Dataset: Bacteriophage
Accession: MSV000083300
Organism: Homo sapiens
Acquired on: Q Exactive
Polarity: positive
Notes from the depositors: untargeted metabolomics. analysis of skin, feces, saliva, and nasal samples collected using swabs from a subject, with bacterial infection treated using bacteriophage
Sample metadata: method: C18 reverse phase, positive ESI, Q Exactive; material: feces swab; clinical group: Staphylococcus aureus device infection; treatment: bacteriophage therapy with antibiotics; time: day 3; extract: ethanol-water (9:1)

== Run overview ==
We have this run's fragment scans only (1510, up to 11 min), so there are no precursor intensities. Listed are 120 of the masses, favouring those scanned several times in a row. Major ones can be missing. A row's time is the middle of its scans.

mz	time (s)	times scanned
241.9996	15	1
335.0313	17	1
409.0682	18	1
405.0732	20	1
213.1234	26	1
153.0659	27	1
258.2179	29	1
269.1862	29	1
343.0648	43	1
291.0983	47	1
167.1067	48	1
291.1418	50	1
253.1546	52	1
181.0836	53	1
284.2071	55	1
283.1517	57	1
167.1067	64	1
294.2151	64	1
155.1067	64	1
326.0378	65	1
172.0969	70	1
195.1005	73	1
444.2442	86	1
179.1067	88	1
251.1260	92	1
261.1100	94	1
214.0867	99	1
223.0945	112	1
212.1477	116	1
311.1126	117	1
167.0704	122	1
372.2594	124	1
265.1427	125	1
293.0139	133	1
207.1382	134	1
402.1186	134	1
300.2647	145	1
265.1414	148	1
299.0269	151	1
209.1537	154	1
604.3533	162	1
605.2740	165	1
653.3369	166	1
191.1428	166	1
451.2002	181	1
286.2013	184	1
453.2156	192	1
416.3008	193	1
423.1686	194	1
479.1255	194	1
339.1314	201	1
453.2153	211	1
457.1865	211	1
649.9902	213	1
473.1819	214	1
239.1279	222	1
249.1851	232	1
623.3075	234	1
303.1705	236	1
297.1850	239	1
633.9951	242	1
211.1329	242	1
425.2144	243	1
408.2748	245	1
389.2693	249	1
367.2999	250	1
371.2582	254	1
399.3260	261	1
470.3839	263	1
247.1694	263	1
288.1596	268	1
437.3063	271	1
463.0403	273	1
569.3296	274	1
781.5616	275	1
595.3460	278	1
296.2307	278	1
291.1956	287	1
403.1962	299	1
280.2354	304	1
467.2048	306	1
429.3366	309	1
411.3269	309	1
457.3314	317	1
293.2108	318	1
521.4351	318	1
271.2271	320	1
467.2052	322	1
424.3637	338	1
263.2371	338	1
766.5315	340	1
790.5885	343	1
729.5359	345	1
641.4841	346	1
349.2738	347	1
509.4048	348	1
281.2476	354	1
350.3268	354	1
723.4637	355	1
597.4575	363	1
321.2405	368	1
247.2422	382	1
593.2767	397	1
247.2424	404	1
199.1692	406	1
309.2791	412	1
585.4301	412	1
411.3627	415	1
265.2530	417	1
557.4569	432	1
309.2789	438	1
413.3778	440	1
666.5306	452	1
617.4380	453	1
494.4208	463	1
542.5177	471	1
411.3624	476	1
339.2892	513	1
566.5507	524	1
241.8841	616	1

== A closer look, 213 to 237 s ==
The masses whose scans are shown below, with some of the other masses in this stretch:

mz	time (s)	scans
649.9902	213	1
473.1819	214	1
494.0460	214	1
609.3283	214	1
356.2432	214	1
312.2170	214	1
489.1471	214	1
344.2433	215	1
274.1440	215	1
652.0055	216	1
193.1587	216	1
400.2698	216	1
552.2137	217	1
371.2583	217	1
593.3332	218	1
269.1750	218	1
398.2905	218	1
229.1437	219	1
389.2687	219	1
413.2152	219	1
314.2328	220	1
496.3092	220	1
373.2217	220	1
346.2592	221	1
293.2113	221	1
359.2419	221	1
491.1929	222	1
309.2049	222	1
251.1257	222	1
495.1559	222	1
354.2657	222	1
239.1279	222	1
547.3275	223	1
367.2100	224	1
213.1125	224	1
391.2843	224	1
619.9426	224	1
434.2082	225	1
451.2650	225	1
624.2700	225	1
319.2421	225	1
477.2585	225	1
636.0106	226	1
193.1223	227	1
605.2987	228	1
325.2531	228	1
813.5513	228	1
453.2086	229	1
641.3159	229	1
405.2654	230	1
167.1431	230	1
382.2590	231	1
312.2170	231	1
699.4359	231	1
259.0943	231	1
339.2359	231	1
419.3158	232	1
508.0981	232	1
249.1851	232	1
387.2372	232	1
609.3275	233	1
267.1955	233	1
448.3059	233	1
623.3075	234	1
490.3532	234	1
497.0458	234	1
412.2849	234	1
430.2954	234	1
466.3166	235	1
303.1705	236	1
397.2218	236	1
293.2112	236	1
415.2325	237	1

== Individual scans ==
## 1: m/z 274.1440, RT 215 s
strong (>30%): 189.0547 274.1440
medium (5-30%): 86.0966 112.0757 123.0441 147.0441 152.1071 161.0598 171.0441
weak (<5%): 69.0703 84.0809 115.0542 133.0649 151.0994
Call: [M+H]+ of C16H19NO3; best candidate, uncertain: O=C(C=CC=Cc1ccc(O)c(O)c1)N1CCCCC1. Likely class: Piperidines.
Possible structures for C16H19NO3 [M+H]+ (probability): O=C(C=CC=Cc1ccc(O)c(O)c1)N1CCCCC1: 0.66; not listed: 0.34
Fragment ions: 69.0703 C5H9+; 84.0809 C5H10N+; 86.0966 C5H12N+; 112.0757 C6H10NO+; 123.0441 C7H7O2+; 133.0649 C9H9O+; 147.0441 C9H7O2+; 152.1071 C9H14NO+; 161.0598 C10H9O2+; 171.0441 C11H7O2+; 189.0547 C11H9O3+; 274.1440 C16H20NO3+ (precursor)

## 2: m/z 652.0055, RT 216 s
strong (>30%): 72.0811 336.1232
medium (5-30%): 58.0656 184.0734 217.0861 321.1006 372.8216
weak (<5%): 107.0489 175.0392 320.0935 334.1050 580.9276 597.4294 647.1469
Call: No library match. No confident formula. Low-mass fragments fit 72.0811 C4H10N+, 58.0656 C3H8N+.

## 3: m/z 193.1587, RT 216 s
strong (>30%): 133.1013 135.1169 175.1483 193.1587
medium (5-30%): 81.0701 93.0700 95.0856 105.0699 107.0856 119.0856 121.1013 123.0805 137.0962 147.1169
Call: Likely formula C13H20O ([M+H]+, ion C13H21O+).
Possible structures for C13H20O [M+H]+ (probability): Ionone, CC(=O)C=CC1C(C)=CCCC1(C)C: 0.10; 1-(3-methyl-6-prop-1-en-2-ylcyclohex-2-en-1-yl)propan-2-one, C=C(C)C1CCC(C)=CC1CC(C)=O: 0.05; pseudoionone, CC(=O)C=CC=C(C)CCC=C(C)C: 0.04; not listed: 0.81
Fragment ions: 81.0701 C6H9+; 93.0700 C7H9+; 95.0856 C7H11+; 105.0699 C8H9+; 107.0856 C8H11+; 119.0856 C9H11+; 121.1013 C9H13+; 123.0805 C8H11O+; 133.1013 C10H13+; 135.1169 C10H15+; 137.0962 C9H13O+; 147.1169 C11H15+; 175.1483 C13H19+; 193.1587 C13H21O+ (precursor)

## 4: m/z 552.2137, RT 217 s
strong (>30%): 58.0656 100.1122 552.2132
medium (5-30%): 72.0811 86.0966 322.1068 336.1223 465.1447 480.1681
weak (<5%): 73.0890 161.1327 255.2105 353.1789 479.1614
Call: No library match. No confident formula. Low-mass fragments fit 100.1122 C6H14N+, 86.0966 C5H12N+, 72.0811 C4H10N+, 58.0656 C3H8N+.

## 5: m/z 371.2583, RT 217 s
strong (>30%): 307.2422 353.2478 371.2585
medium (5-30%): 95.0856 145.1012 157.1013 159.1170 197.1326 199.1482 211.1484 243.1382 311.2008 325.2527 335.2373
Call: The ion is C24H35O3+.
Fragment ions: 95.0856 C7H11+; 145.1012 C11H13+; 157.1013 C12H13+; 159.1170 C12H15+; 197.1326 C15H17+; 199.1482 C15H19+; 211.1484 C16H19+; 243.1382 C16H19O2+; 307.2422 C23H31+; 311.2008 C21H27O2+; 325.2527 C23H33O+; 335.2373 C24H31O+; 353.2478 C24H33O2+; 371.2585 C24H35O3+ (precursor)

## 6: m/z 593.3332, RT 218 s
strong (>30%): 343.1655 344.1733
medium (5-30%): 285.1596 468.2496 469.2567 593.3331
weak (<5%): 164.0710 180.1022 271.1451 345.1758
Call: Likely formula C33H44N4O6 ([M+H]+, ion C33H45N4O6+). Likely class: Tetrapyrroles and derivatives.
Possible structures for C33H44N4O6 [M+H]+ (probability): CCC1=C(C)C(Cc2[nH]c(C=C3N=C(CC4NC(=O)C(C)C4CC)C(C)=C3CCC(=O)O)c(CCC(=O)O)c2C)NC1=O (in silico): 0.16; not listed: 0.84
Fragment ions: 285.1596 C17H21N2O2+; 343.1655 C19H23N2O4+; 344.1733 C19H24N2O4+•; 468.2496 C26H34N3O5+; 593.3331 C33H45N4O6+ (precursor)

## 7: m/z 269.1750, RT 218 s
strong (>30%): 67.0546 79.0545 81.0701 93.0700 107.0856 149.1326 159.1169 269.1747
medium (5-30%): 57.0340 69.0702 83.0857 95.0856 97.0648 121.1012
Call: The ion is C15H25O4+.
Fragment ions: 57.0340 C3H5O+; 67.0546 C5H7+; 69.0702 C5H9+; 79.0545 C6H7+; 81.0701 C6H9+; 83.0857 C6H11+; 93.0700 C7H9+; 95.0856 C7H11+; 97.0648 C6H9O+; 107.0856 C8H11+; 121.1012 C9H13+; 149.1326 C11H17+; 159.1169 C12H15+; 269.1747 C15H25O4+ (precursor)

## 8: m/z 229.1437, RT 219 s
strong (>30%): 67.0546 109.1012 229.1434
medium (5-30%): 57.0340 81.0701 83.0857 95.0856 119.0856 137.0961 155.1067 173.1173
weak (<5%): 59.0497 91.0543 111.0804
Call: The ion is C12H21O4+.
Fragment ions: 57.0340 C3H5O+; 59.0497 C3H7O+; 67.0546 C5H7+; 81.0701 C6H9+; 83.0857 C6H11+; 91.0543 C7H7+; 95.0856 C7H11+; 109.1012 C8H13+; 111.0804 C7H11O+; 119.0856 C9H11+; 137.0961 C9H13O+; 155.1067 C9H15O2+; 173.1173 C9H17O3+; 229.1434 C12H21O4+ (precursor)

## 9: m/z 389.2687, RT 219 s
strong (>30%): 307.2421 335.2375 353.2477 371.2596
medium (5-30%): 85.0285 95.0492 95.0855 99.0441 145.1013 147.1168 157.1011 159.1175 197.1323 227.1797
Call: The ion is C24H37O4+. Likely class: Steroids and steroid derivatives.
Fragment ions: 85.0285 C4H5O2+; 95.0492 C6H7O+; 95.0855 C7H11+; 99.0441 C5H7O2+; 145.1013 C11H13+; 147.1168 C11H15+; 157.1011 C12H13+; 159.1175 C12H15+; 197.1323 C15H17+; 227.1797 C17H23+; 307.2421 C23H31+; 335.2375 C24H31O+; 353.2477 C24H33O2+

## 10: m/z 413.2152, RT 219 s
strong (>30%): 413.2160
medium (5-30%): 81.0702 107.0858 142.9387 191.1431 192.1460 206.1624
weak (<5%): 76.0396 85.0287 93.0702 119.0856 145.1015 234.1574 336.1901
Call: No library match. No confident formula. Low-mass fragments fit 145.1015 C11H13+, 119.0856 C9H11+, 107.0858 C8H11+, 93.0702 C7H9+, 85.0287 C4H5O2+, 81.0702 C6H9+, 76.0396 C2H6NO2+.

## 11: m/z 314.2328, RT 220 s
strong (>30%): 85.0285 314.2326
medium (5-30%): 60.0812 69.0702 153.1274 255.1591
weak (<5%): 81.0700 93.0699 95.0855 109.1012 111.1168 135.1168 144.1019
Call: Level 3: CAR 10:1 | C17H31NO4 | [M+H]+.
Fragment ions: 60.0812 C3H10N+; 69.0702 C5H9+; 81.0700 C6H9+; 85.0285 C4H5O2+; 109.1012 C8H13+; 111.1168 C8H15+; 135.1168 C10H15+; 153.1274 C10H17O+; 255.1591 C14H23O4+; 314.2326 C17H32NO4+ (precursor)

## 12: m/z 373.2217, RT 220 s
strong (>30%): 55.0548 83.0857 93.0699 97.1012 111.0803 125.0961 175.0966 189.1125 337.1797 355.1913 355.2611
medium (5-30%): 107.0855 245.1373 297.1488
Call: Ion formula probably C19H33O7+. A better scan would help confirm this.
Fragment ions: 55.0548 C4H7+; 83.0857 C6H11+; 93.0699 C7H9+; 97.1012 C7H13+; 107.0855 C8H11+; 111.0803 C7H11O+; 125.0961 C8H13O+; 175.0966 C8H15O4+; 189.1125 C9H17O4+

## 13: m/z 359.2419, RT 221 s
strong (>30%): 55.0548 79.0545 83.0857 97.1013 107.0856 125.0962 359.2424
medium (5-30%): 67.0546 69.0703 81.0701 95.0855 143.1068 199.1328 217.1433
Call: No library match. No confident formula. Low-mass fragments fit 143.1068 C8H15O2+, 125.0962 C8H13O+, 107.0856 C8H11+, 97.1013 C7H13+, 95.0855 C7H11+, 83.0857 C6H11+, 81.0701 C6H9+, 79.0545 C6H7+, 69.0703 C5H9+, 67.0546 C5H7+.

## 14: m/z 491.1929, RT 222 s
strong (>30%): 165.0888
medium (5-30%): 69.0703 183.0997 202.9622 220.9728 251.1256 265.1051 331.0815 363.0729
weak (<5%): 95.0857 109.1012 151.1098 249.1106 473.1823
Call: Ion formula probably C20H36NaO10S+. Another ion of the same compound would help confirm this.
Fragment ions: 69.0703 C5H9+; 165.0888 C8H14NaO2+; 183.0997 C8H16NaO3+; 202.9622 C4H4NaO6S+; 220.9728 C4H6NaO7S+; 251.1256 C12H20NaO4+; 331.0815 C12H20NaO7S+; 363.0729 C12H20NaO9S+

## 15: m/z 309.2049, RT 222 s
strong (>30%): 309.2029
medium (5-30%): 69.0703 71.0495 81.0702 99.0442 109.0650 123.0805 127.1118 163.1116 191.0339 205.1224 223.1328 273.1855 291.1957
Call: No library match. No confident formula. Low-mass fragments fit 163.1116 C11H15O+, 127.1118 C8H15O+, 123.0805 C8H11O+, 109.0650 C7H9O+, 99.0442 C5H7O2+, 81.0702 C6H9+, 71.0495 C4H7O+, 69.0703 C5H9+.

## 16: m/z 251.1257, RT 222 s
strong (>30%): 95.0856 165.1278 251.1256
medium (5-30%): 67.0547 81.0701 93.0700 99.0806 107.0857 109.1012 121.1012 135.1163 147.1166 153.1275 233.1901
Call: Likely formula C12H20O4 ([M+Na]+, ion C12H20NaO4+). Another ion of the same compound would help confirm this.
Fragment ions: 67.0547 C5H7+; 81.0701 C6H9+; 93.0700 C7H9+; 95.0856 C7H11+; 99.0806 C6H11O+; 107.0857 C8H11+; 109.1012 C8H13+; 121.1012 C9H13+; 135.1163 C10H15+; 147.1166 C11H15+; 153.1275 C10H17O+; 165.1278 C11H17O+; 251.1256 C12H20NaO4+ (precursor)

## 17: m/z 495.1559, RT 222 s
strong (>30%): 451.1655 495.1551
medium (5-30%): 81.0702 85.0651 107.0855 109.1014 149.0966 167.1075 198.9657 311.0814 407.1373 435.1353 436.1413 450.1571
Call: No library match. No confident formula. Precursor loses CO2 to 451.1655, C2H4O2 to 435.1353. Low-mass fragments fit 149.0966 C10H13O+, 109.1014 C8H13+, 107.0855 C8H11+, 85.0651 C5H9O+, 81.0702 C6H9+.

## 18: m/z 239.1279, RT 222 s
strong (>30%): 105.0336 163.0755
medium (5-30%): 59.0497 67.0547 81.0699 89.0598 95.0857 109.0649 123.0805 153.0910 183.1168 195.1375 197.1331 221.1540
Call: Likely formula C13H18O4 ([M+H]+, ion C13H19O4+).
Possible structures for C13H18O4 [M+H]+ (probability): 1-(2-hydroxypropoxy)propan-2-yl benzoate, CC(O)COCC(C)OC(=O)c1ccccc1: 0.10; not listed: 0.90
Fragment ions: 59.0497 C3H7O+; 67.0547 C5H7+; 81.0699 C6H9+; 89.0598 C4H9O2+; 95.0857 C7H11+; 105.0336 C7H5O+; 109.0649 C7H9O+; 123.0805 C8H11O+; 153.0910 C9H13O2+; 163.0755 C10H11O2+; 195.1375 C12H19O2+

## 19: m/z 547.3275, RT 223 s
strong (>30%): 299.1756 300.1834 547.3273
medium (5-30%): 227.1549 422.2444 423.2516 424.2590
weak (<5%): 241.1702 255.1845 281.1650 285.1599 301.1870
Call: Likely formula C32H42N4O4 ([M+H]+, ion C32H43N4O4+).
Fragment ions: 227.1549 C15H19N2+; 241.1702 C16H21N2+; 285.1599 C17H21N2O2+; 299.1756 C18H23N2O2+; 300.1834 C18H24N2O2+•; 422.2444 C25H32N3O3+; 423.2516 C25H33N3O3+•; 424.2590 C25H34N3O3+; 547.3273 C32H43N4O4+ (precursor)

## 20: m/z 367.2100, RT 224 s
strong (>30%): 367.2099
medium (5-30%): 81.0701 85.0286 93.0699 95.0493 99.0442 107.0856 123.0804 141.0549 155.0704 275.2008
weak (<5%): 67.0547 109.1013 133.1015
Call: Ion formula probably C18H32NaO6+. The call may need more than this one scan.
Fragment ions: 67.0547 C5H7+; 81.0701 C6H9+; 85.0286 C4H5O2+; 93.0699 C7H9+; 95.0493 C6H7O+; 99.0442 C5H7O2+; 107.0856 C8H11+; 109.1013 C8H13+; 123.0804 C8H11O+; 133.1015 C10H13+; 141.0549 C7H9O3+; 155.0704 C8H11O3+; 275.2008 C18H27O2+; 367.2099 C18H32NaO6+ (precursor)

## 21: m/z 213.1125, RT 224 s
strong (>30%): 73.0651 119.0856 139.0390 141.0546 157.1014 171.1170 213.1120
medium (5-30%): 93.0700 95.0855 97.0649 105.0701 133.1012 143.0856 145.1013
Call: Ion formula probably C11H17O4+.
Fragment ions: 73.0651 C4H9O+; 93.0700 C7H9+; 95.0855 C7H11+; 97.0649 C6H9O+; 105.0701 C8H9+; 119.0856 C9H11+; 133.1012 C10H13+; 139.0390 C7H7O3+; 141.0546 C7H9O3+; 213.1120 C11H17O4+ (precursor)

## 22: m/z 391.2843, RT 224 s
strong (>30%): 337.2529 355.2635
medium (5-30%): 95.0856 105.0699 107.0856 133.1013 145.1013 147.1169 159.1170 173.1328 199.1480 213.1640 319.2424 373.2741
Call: [M+H-H2O]+ of cholic acid (C24H40O5); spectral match. CC(CCC(=O)O)C1CCC2C3C(O)CC4CC(O)CCC4(C)C3CC(O)C12C.
Fragment ions: 95.0856 C7H11+; 105.0699 C8H9+; 107.0856 C8H11+; 133.1013 C10H13+; 145.1013 C11H13+; 147.1169 C11H15+; 159.1170 C12H15+; 173.1328 C13H17+; 199.1480 C15H19+; 213.1640 C16H21+; 319.2424 C24H31+; 337.2529 C24H33O+; 355.2635 C24H35O2+; 373.2741 C24H37O3+

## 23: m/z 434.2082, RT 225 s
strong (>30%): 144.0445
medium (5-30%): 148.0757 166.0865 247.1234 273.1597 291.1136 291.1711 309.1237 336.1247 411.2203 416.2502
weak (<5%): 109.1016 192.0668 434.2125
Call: Likely formula C25H27N3O4 ([M+H]+, ion C25H28N3O4+).
Fragment ions: 144.0445 C9H6NO+; 148.0757 C9H10NO+; 166.0865 C9H12NO2+; 247.1234 C17H15N2+; 273.1597 C16H21N2O2+; 291.1136 C18H15N2O2+; 291.1711 C16H23N2O3+; 309.1237 C18H17N2O3+; 434.2125 C25H28N3O4+ (precursor)

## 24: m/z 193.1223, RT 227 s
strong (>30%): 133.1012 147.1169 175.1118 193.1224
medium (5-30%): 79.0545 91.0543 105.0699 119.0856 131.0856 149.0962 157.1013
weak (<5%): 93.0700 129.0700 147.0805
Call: The ion is C12H17O2+.
Fragment ions: 79.0545 C6H7+; 91.0543 C7H7+; 93.0700 C7H9+; 105.0699 C8H9+; 119.0856 C9H11+; 129.0700 C10H9+; 131.0856 C10H11+; 133.1012 C10H13+; 147.0805 C10H11O+; 147.1169 C11H15+; 149.0962 C10H13O+; 157.1013 C12H13+; 175.1118 C12H15O+; 193.1224 C12H17O2+ (precursor)

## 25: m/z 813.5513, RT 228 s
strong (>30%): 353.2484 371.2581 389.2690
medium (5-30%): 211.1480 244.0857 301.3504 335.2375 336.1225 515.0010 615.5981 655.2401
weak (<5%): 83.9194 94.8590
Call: The ion is C48H77O10+.
Fragment ions: 211.1480 C16H19+; 335.2375 C24H31O+; 353.2484 C24H33O2+; 371.2581 C24H35O3+; 389.2690 C24H37O4+

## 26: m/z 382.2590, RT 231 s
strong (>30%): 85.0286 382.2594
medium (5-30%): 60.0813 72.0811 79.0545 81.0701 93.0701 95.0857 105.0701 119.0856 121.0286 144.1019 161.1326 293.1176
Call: [M+H]+ of CAR 14:3;O, C21H35NO5 (rule-based lipid annotation).
Fragment ions: 60.0813 C3H10N+; 72.0811 C4H10N+; 79.0545 C6H7+; 81.0701 C6H9+; 85.0286 C4H5O2+; 93.0701 C7H9+; 95.0857 C7H11+; 105.0701 C8H9+; 119.0856 C9H11+; 121.0286 C7H5O2+; 144.1019 C7H14NO2+; 161.1326 C12H17+; 382.2594 C21H36NO5+ (precursor)

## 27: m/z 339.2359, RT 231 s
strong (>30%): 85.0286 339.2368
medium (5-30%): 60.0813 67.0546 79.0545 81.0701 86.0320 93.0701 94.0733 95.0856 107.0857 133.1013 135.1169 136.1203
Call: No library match. No confident formula. Low-mass fragments fit 135.1169 C10H15+, 133.1013 C10H13+, 107.0857 C8H11+, 95.0856 C7H11+, 93.0701 C7H9+, 85.0286 C4H5O2+, 81.0701 C6H9+, 79.0545 C6H7+, 67.0546 C5H7+, 60.0813 C3H10N+. Possible markers: 85.0286 (the acylcarnitine marker).

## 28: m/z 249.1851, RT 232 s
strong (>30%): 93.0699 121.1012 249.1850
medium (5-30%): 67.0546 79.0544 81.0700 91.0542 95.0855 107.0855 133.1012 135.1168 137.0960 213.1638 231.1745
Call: The ion is C16H25O2+.
Fragment ions: 67.0546 C5H7+; 79.0544 C6H7+; 81.0700 C6H9+; 91.0542 C7H7+; 93.0699 C7H9+; 95.0855 C7H11+; 107.0855 C8H11+; 121.1012 C9H13+; 133.1012 C10H13+; 135.1168 C10H15+; 137.0960 C9H13O+; 213.1638 C16H21+; 231.1745 C16H23O+; 249.1850 C16H25O2+ (precursor)

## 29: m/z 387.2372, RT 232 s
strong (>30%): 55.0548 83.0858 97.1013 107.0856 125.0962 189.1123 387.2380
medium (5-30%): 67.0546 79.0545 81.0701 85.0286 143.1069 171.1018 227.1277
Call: The ion is C20H35O7+.
Fragment ions: 55.0548 C4H7+; 67.0546 C5H7+; 79.0545 C6H7+; 81.0701 C6H9+; 83.0858 C6H11+; 85.0286 C4H5O2+; 97.1013 C7H13+; 107.0856 C8H11+; 125.0962 C8H13O+; 143.1069 C8H15O2+; 171.1018 C9H15O3+; 189.1123 C9H17O4+; 227.1277 C12H19O4+; 387.2380 C20H35O7+ (precursor)

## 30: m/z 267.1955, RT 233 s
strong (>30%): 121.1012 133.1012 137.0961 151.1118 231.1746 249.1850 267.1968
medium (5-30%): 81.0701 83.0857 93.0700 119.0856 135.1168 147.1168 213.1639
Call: The ion is C16H27O3+.
Fragment ions: 81.0701 C6H9+; 83.0857 C6H11+; 93.0700 C7H9+; 119.0856 C9H11+; 121.1012 C9H13+; 133.1012 C10H13+; 135.1168 C10H15+; 137.0961 C9H13O+; 147.1168 C11H15+; 151.1118 C10H15O+; 213.1639 C16H21+; 231.1746 C16H23O+; 249.1850 C16H25O2+; 267.1968 C16H27O3+ (precursor)

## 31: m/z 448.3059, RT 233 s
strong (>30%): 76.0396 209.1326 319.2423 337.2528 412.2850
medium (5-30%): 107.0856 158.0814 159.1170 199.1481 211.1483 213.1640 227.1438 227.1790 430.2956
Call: C26H43NO6, seen as [M+H-H2O]+. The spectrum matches glycocholic acid, C(CC(=O)NCC(=O)O)C(C)C1CCC2C3C(O)CC4CC(O)CCC4(C)C3CC(O)C12C (MSI level 2).
Fragment ions: 76.0396 C2H6NO2+; 107.0856 C8H11+; 158.0814 C7H12NO3+ from *C(C)CCC(=O)NCC(=O)O; 159.1170 C12H15+; 199.1481 C15H19+; 209.1326 C16H17+; 211.1483 C16H19+; 213.1640 C16H21+; 227.1438 C16H19O+; 227.1790 C17H23+; 319.2423 C24H31+; 337.2528 C24H33O+; 412.2850 C26H38NO3+; 430.2956 C26H40NO4+

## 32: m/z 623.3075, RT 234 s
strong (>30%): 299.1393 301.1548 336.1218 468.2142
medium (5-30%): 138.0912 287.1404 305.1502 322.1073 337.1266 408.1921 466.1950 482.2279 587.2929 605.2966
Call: Ion formula probably C33H43N4O8+.
Fragment ions: 138.0912 C8H12NO+; 299.1393 C17H19N2O3+; 301.1548 C17H21N2O3+; 305.1502 C16H21N2O4+; 322.1073 C19H16NO4+; 336.1218 C18H16N4O3+•; 337.1266 C15H19N3O6+•; 408.1921 C23H26N3O4+; 468.2142 C25H30N3O6+; 482.2279 C26H32N3O6+; 605.2966 C33H41N4O7+

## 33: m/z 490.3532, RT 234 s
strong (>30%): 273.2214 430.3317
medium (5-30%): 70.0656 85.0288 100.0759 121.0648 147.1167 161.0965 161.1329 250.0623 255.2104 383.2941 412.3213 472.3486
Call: The ion is C29H48NO5+.
Fragment ions: 70.0656 C4H8N+; 85.0288 C4H5O2+; 100.0759 C5H10NO+; 121.0648 C8H9O+; 147.1167 C11H15+; 161.0965 C11H13O+; 161.1329 C12H17+; 255.2104 C19H27+; 273.2214 C19H29O+; 383.2941 C26H39O2+; 412.3213 C27H42NO2+; 430.3317 C27H44NO3+

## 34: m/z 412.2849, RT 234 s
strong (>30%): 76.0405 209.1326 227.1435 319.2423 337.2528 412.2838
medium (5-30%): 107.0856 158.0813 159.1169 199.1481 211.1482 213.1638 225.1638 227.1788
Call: Likely formula C26H41NO5 ([M+H-2H2O]+, ion C26H38NO3+).
Fragment ions: 107.0856 C8H11+; 158.0813 C7H12NO3+; 159.1169 C12H15+; 199.1481 C15H19+; 209.1326 C16H17+; 211.1482 C16H19+; 213.1638 C16H21+; 225.1638 C17H21+; 227.1435 C16H19O+; 227.1788 C17H23+; 319.2423 C24H31+; 337.2528 C24H33O+; 412.2838 C26H38NO3+ (precursor)

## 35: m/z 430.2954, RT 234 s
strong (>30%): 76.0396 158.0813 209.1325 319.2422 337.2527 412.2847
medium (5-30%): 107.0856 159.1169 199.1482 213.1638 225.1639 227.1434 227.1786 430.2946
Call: Elutes with scan 31, and together they fit one molecule, C26H43NO6, as [M+H-H2O]+ there and [M+H-2H2O]+ here. The ion is then C26H40NO4+.
Fragment ions: 76.0396 C2H6NO2+; 107.0856 C8H11+; 158.0813 C7H12NO3+; 159.1169 C12H15+; 199.1482 C15H19+; 209.1325 C16H17+; 213.1638 C16H21+; 225.1639 C17H21+; 227.1434 C16H19O+; 227.1786 C17H23+; 319.2422 C24H31+; 337.2527 C24H33O+; 412.2847 C26H38NO3+; 430.2946 C26H40NO4+ (precursor)

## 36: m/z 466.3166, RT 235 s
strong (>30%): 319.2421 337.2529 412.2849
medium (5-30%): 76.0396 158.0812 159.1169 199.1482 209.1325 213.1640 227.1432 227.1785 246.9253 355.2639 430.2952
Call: Appears at about the same time as scan 31, and the two masses fit one molecule, C26H43NO6, as [M+H-H2O]+ there and [M+H]+ here. Putatively glycocholic acid (C26H43NO6, [M+H]+): CC(CCC(=O)NCC(=O)O)C1CCC2C3C(O)CC4CC(O)CCC4(C)C3CC(O)C12C.
Fragment ions: 76.0396 C2H6NO2+; 158.0812 C7H12NO3+ from *C(C)CCC(=O)NCC(=O)O; 159.1169 C12H15+; 199.1482 C15H19+; 209.1325 C16H17+; 213.1640 C16H21+; 227.1432 C16H19O+; 319.2421 C24H31+; 337.2529 C24H33O+; 355.2639 C24H35O2+; 412.2849 C26H38NO3+; 430.2952 C26H40NO4+

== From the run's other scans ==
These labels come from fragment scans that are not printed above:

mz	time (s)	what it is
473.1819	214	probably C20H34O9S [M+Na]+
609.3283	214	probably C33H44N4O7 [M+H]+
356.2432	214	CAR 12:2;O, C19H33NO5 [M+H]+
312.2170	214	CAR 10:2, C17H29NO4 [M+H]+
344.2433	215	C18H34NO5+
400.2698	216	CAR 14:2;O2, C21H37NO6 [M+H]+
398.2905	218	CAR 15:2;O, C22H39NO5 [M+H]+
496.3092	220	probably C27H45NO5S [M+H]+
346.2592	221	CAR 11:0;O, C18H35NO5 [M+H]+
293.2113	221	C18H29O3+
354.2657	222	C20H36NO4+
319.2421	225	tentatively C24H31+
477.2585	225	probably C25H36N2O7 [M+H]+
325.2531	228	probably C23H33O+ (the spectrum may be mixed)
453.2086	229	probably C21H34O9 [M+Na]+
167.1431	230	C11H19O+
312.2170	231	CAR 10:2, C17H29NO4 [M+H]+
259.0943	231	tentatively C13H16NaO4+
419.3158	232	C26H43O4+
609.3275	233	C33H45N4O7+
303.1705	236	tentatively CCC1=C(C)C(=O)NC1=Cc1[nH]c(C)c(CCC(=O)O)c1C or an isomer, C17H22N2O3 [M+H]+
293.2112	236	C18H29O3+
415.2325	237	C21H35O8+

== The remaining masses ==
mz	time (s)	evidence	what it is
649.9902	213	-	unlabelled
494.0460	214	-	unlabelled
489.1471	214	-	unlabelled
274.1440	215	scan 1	tentatively O=C(C=CC=Cc1ccc(O)c(O)c1)N1CCCCC1, C16H19NO3 [M+H]+
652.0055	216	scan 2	unlabelled
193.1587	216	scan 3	probably C13H20O [M+H]+
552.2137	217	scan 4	unlabelled
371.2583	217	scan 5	C24H35O3+
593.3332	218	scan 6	probably C33H44N4O6 [M+H]+
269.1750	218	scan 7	C15H25O4+
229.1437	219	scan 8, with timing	probably [M+H]+ of the molecule that gives 251.1257 (C12H20O4)
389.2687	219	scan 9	C24H37O4+
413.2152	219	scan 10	unlabelled
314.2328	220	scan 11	CAR 10:1, C17H31NO4 [M+H]+
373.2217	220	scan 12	tentatively C19H33O7+
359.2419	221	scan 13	unlabelled
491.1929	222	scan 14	tentatively C20H36NaO10S+
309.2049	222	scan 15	unlabelled
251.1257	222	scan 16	probably C12H20O4 [M+Na]+
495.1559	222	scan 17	unlabelled
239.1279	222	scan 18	probably C13H18O4 [M+H]+
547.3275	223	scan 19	probably C32H42N4O4 [M+H]+
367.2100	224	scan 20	tentatively C18H32NaO6+
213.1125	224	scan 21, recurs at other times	tentatively C11H17O4+ (perhaps background, or a peak's tail)
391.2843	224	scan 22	putatively cholic acid, C24H40O5 [M+H-H2O]+
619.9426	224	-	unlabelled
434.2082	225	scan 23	probably C25H27N3O4 [M+H]+
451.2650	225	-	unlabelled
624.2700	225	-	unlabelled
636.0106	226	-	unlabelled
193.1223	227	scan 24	C12H17O2+
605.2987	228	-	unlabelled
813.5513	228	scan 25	C48H77O10+
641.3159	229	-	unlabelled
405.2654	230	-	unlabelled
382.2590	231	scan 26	CAR 14:3;O, C21H35NO5 [M+H]+
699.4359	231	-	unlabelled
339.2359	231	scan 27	unlabelled
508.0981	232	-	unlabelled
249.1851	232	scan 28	C16H25O2+
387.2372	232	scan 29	C20H35O7+
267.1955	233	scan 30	C16H27O3+
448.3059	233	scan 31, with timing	probably [M+H-H2O]+ of the molecule that gives 466.3166 (putatively glycocholic acid)
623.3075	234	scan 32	tentatively C33H43N4O8+
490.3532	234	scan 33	C29H48NO5+
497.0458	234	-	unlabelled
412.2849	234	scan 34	probably C26H41NO5 [M+H-2H2O]+
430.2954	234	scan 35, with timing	probably [M+H-2H2O]+ of the molecule that gives 466.3166 (putatively glycocholic acid)
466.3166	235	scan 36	putatively glycocholic acid, C26H43NO6 [M+H]+
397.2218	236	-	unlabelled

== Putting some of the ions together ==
- At 222 s, 2 masses probably come from one molecule, C12H20O4: 251.1257 [M+Na]+ and 229.1437 [M+H]+.
- At 235 s, 3 masses probably come from one molecule, putatively glycocholic acid (C26H43NO6): 466.3166 [M+H]+, 448.3059 [M+H-H2O]+ and 430.2954 [M+H-2H2O]+.